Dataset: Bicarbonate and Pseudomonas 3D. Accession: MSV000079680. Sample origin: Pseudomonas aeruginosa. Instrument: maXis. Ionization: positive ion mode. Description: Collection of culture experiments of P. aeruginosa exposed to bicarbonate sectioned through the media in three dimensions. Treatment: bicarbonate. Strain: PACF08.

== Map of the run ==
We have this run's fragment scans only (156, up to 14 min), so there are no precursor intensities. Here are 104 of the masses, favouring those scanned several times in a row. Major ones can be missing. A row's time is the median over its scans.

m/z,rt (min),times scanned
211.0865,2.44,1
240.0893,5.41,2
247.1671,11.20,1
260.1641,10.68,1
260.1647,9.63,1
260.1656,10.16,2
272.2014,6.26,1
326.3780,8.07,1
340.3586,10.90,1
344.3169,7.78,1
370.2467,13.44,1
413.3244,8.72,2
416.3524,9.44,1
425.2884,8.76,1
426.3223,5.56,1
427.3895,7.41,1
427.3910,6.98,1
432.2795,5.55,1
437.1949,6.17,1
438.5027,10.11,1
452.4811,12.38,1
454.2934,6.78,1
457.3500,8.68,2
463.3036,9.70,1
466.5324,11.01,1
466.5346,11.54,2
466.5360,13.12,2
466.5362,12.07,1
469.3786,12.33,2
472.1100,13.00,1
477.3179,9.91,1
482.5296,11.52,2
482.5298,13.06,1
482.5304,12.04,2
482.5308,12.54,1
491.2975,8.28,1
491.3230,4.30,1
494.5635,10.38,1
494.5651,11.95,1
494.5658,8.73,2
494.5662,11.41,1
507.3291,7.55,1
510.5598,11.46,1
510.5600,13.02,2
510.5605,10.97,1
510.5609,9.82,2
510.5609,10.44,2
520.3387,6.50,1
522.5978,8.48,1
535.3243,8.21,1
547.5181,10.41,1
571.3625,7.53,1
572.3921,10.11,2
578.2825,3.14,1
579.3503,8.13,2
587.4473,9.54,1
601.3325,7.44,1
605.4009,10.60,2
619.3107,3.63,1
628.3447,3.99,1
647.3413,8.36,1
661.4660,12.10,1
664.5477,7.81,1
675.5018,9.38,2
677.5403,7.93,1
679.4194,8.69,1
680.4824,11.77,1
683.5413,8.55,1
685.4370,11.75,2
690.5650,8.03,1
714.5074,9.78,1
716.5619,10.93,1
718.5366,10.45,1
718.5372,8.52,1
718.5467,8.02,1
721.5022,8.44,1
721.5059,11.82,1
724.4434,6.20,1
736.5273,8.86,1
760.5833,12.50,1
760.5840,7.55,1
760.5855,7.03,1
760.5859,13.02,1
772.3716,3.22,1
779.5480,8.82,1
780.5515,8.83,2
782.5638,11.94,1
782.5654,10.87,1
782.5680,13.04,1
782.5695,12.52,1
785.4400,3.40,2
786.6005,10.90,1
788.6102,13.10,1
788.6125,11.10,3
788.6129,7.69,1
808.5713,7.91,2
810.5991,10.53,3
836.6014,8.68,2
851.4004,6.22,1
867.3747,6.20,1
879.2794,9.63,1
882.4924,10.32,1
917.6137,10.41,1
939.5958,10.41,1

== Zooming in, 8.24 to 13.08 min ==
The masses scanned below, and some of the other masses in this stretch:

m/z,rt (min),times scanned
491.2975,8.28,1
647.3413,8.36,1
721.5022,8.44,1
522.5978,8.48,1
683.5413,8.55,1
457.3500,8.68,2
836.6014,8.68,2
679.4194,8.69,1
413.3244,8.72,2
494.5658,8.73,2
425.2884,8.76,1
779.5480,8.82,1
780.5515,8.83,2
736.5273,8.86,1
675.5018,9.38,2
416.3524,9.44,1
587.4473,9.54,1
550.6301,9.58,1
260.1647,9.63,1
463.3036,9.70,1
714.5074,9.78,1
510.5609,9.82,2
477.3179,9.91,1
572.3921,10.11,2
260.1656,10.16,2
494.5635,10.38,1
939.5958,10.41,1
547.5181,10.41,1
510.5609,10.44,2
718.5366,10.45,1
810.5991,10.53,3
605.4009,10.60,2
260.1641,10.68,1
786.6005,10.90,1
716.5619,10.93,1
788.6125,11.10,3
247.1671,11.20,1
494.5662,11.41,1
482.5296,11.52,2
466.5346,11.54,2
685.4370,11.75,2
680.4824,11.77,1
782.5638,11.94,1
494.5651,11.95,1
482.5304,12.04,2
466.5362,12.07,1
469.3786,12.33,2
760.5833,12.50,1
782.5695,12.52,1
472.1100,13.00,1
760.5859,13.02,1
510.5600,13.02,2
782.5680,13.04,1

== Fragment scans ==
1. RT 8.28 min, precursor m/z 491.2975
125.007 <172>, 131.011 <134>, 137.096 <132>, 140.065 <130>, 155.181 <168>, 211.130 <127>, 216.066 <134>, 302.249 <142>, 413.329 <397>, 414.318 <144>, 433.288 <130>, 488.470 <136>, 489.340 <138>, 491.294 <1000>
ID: Not annotated.

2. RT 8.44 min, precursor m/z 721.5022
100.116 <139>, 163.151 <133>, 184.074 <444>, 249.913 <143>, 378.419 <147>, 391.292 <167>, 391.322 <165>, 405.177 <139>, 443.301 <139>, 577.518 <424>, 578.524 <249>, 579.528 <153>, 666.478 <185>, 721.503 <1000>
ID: Ranked ion formulas (unconfirmed): C38H74O10P+ 0.35.

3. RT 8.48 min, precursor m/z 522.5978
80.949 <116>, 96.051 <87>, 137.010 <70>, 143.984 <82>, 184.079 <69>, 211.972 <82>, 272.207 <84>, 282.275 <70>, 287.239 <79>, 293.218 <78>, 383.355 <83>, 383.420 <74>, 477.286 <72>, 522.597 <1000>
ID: Best ion formula, uncertain: C36H76N+.

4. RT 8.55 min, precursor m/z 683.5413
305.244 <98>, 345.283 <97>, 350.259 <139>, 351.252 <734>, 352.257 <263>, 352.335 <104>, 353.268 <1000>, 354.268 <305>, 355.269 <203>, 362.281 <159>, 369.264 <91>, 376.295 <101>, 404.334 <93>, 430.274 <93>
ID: The ion is C38H76NaO8+. This scan alone may not settle the call. Estimated probability 0.91.
Peak assignments:
369.264 C21H37O5+
305.244 C18H34NaO2+

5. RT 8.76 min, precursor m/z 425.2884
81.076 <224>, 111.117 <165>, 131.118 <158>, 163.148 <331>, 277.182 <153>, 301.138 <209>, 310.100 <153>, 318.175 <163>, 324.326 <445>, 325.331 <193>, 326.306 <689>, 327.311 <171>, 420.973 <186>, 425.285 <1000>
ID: Small ions: 163.148 C12H19+, 131.118 C6H15N2O+, 111.117 C8H15+.

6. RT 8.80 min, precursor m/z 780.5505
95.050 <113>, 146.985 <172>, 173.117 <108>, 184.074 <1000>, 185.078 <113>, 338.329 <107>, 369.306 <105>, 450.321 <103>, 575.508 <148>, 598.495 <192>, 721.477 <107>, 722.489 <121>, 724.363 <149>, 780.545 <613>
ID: Neutral losses: C3H9N to 721.477. Small ions: 95.050 C6H7O+.

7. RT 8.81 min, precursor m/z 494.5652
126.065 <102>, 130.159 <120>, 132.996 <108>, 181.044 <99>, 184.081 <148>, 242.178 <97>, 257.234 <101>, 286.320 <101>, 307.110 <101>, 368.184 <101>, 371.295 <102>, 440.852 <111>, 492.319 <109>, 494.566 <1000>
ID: Best ion formula, uncertain: C34H72N+.

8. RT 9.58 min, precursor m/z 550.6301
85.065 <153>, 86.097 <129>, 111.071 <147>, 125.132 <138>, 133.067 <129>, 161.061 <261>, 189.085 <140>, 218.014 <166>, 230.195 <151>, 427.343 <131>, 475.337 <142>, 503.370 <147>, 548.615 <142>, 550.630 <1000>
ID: Best ion formula, uncertain: C38H80N+. This scan alone may not settle the call. Much of the strong signal is not assigned to this ion.

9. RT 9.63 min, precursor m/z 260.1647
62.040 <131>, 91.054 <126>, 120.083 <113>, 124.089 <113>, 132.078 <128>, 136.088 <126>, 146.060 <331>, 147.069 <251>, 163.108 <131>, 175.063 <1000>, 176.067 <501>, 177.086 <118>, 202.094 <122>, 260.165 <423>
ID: Likely 2-heptyl-3-hydroxy-4(1H)-Quinolone, CCCCCCCc1nc2ccccc2c(O)c1O or a close isomer (C16H21NO2, [M+H]+).

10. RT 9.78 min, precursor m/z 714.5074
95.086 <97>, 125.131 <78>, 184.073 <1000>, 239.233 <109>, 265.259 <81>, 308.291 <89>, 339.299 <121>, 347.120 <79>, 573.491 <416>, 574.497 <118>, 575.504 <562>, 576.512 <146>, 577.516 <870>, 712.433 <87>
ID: The ion is C39H73NO8P+. Estimated probability 0.96. Likely class: Glycerophospholipids.
Peak assignments:
577.516 C37H69O4+ loss of C2H4NO4P
575.504 C37H67O4+ loss of C2H6NO4P
184.073 C5H15NO4P+
125.131 C9H17+
95.086 C7H11+

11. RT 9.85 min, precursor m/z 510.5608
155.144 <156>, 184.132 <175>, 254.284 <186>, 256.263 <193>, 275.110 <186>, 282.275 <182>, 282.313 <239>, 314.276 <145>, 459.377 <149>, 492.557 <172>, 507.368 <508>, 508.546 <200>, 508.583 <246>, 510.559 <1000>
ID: Best ion formula, uncertain: C34H72NO+. This scan alone may not settle the call. Much of the strong signal is not assigned to this ion.

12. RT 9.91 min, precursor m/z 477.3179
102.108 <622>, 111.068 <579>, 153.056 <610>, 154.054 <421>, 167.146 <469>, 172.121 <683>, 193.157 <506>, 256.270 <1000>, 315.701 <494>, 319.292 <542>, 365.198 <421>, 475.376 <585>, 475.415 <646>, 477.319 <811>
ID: Best ion formula, uncertain: C26H46NaO6+. This scan alone may not settle the call. Much of the strong signal is not assigned to this ion.

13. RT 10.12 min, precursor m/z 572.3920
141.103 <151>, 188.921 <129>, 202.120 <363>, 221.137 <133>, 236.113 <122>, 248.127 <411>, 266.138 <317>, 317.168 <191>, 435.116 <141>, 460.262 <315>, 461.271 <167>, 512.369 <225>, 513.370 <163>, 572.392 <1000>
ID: Neutral losses: C2H4O2 to 512.369.

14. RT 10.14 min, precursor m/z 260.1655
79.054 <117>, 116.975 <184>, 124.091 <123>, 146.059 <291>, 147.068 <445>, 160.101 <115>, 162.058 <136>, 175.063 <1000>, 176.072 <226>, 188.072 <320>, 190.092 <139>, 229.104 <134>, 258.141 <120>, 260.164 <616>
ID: Likely 2-heptyl-3-hydroxy-4(1H)-Quinolone, CCCCCCCc1nc2ccccc2c(O)c1O or a close isomer (C16H21NO2, [M+H]+). Estimated probability 0.74. Likely class: Quinolines and derivatives.
Chance of each structure for C16H21NO2 [M+H]+:
2-heptyl-3-hydroxy-4(1H)-Quinolone, CCCCCCCc1nc2ccccc2c(O)c1O (0.43)
something else (0.57)
Peak assignments:
260.164 precursor
175.063 C10H9NO2+•
147.068 C9H9NO+•
146.059 C9H8NO+ loss of C7H14O
79.054 C6H7+ loss of C10H15NO2

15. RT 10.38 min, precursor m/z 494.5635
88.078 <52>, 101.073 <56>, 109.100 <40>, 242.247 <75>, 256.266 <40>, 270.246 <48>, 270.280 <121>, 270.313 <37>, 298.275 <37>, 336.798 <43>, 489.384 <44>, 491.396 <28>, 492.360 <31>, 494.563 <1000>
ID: Best ion formula, uncertain: C34H72N+. This scan alone may not settle the call.

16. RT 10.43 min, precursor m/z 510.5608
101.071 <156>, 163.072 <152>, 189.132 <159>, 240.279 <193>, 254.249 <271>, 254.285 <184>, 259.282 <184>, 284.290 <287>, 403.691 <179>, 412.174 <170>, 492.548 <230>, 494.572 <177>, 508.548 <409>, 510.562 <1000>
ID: Best ion formula, uncertain: C34H72NO+. Much of the strong signal is not assigned to this ion.

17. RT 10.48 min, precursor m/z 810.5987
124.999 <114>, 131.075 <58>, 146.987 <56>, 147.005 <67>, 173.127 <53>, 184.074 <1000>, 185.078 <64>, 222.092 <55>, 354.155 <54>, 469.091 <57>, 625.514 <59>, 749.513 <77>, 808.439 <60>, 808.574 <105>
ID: C46H85NO8P+; most likely C46H84NO8P as [M+H]+. No structure assigned. Estimated probability 0.82. Likely class: Glycerophospholipids.
Peak assignments:
222.092 C15H12NO+
184.074 C5H15NO4P+
147.005 CH8O6P+
124.999 C2H6O4P+

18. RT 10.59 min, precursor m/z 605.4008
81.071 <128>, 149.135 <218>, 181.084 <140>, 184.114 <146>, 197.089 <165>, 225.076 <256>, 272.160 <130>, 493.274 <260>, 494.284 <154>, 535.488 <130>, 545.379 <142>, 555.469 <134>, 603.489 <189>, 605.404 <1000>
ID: Best ion formula, uncertain: C33H58NaO8+. Another ion of the same compound would help confirm this.

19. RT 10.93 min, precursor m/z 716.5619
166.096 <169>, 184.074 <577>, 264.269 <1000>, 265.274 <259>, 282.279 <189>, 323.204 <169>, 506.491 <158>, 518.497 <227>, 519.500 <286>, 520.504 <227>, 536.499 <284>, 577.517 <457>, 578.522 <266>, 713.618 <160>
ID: Lipid: PC O-32:2 (C40H78NO7P, [M+H]+).
Peak assignments:
578.522 C33H73NO4P+ loss of C7H6O3
577.517 C37H69O4+ loss of C3H10NO3P
520.504 C34H66NO2+ loss of C6H13O5P
506.491 C33H64NO2+
282.279 C18H36NO+
264.269 C18H34N+

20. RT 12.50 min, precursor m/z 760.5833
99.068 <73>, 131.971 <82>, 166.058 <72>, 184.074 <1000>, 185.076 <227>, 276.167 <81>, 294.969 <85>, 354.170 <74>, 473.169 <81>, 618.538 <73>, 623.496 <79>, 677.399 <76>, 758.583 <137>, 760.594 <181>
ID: [M+H]+ of PC 34:1, C42H82NO8P (rule-based lipid annotation).
Peak assignments:
623.496 C34H72O7P+ loss of C8H11NO

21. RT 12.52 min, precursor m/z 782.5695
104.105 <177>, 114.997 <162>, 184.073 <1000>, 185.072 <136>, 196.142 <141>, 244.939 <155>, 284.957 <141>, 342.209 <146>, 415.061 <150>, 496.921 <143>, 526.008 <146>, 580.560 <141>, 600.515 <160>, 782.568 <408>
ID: Appears at about the same time as scan 20, and the two masses fit one molecule, C42H82NO8P, as [M+H]+ there and [M+Na]+ here. So this ion is probably C42H82NNaO8P+.

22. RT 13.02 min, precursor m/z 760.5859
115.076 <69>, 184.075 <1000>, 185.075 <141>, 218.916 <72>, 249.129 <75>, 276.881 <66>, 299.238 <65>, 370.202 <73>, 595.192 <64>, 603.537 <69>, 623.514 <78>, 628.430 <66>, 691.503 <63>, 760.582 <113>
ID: phosphatidylcholine; PC 34:1; C42H82NO8P; [M+H]+.
Peak assignments:
760.582 precursor
623.514 C38H72O4P+ loss of C4H11NO4
603.537 C39H71O4+
299.238 C21H31O+
184.075 C12H10NO+
115.076 C6H11O2+

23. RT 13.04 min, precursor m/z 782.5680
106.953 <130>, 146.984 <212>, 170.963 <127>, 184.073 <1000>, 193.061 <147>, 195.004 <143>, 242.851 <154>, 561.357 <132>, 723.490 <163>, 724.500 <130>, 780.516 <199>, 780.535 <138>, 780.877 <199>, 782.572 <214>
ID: Appears at about the same time as scan 22, and together they fit one molecule, C42H82NO8P, as [M+H]+ there and [M+Na]+ here. So this ion is probably C42H82NNaO8P+.
Peak assignments:
782.572 precursor
723.490 C39H73NaO8P+ loss of C3H9N
561.357 C29H54O8P+
146.984 C4H4O4P+
106.953 CO4P+

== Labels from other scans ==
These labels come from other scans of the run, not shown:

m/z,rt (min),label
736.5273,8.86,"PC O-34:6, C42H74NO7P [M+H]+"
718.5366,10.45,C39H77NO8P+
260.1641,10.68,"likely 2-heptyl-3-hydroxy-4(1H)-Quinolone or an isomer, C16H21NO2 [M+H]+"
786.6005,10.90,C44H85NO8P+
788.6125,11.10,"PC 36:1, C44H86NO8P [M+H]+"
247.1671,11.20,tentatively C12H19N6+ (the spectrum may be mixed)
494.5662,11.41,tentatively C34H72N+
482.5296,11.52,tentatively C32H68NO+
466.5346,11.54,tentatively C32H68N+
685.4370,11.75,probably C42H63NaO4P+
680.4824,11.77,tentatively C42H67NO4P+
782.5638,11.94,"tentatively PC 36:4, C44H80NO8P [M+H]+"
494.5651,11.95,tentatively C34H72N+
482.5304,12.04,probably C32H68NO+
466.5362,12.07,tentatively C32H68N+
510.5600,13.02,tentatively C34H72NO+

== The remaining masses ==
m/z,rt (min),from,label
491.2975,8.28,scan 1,not assigned
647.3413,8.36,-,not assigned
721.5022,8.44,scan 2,not assigned
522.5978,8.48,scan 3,tentatively C36H76N+
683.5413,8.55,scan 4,probably C38H76NaO8+
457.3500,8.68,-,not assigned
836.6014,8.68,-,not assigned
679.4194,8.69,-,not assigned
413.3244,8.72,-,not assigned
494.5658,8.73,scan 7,tentatively C34H72N+
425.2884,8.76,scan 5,not assigned
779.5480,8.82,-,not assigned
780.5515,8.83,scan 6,not assigned
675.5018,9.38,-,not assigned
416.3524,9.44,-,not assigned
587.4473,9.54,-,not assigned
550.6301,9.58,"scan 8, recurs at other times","tentatively C38H80N+ (the spectrum may be mixed) (perhaps background, or a peak's tail)"
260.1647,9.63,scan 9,"likely 2-heptyl-3-hydroxy-4(1H)-Quinolone or an isomer, C16H21NO2 [M+H]+"
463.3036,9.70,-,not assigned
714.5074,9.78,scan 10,C39H73NO8P+
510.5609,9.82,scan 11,tentatively C34H72NO+ (the spectrum may be mixed)
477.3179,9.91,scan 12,tentatively C26H46NaO6+ (the spectrum may be mixed)
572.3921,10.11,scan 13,not assigned
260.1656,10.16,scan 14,"likely 2-heptyl-3-hydroxy-4(1H)-Quinolone or an isomer, C16H21NO2 [M+H]+"
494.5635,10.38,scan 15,tentatively C34H72N+
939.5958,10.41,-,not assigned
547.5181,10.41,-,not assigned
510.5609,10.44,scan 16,tentatively C34H72NO+ (the spectrum may be mixed)
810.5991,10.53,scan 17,probably C46H84NO8P [M+H]+
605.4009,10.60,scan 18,tentatively C33H58NaO8+
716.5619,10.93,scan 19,"PC O-32:2, C40H78NO7P [M+H]+"
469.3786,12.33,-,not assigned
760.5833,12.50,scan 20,"PC 34:1, C42H82NO8P [M+H]+"
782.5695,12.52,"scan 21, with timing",probably [M+Na]+ of the molecule that gives 760.5833 (PC 34:1)
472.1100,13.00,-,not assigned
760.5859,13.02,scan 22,"PC 34:1, C42H82NO8P [M+H]+"
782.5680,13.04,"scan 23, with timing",probably [M+Na]+ of the molecule that gives 760.5859 (PC 34:1)

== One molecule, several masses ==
- At 12.50 min, 2 masses probably come from one molecule, PC 34:1 (C42H82NO8P): 760.5833 [M+H]+ and 782.5695 [M+Na]+.
- At 13.02 min, 2 masses probably come from one molecule, PC 34:1 (C42H82NO8P): 760.5859 [M+H]+ and 782.5680 [M+Na]+.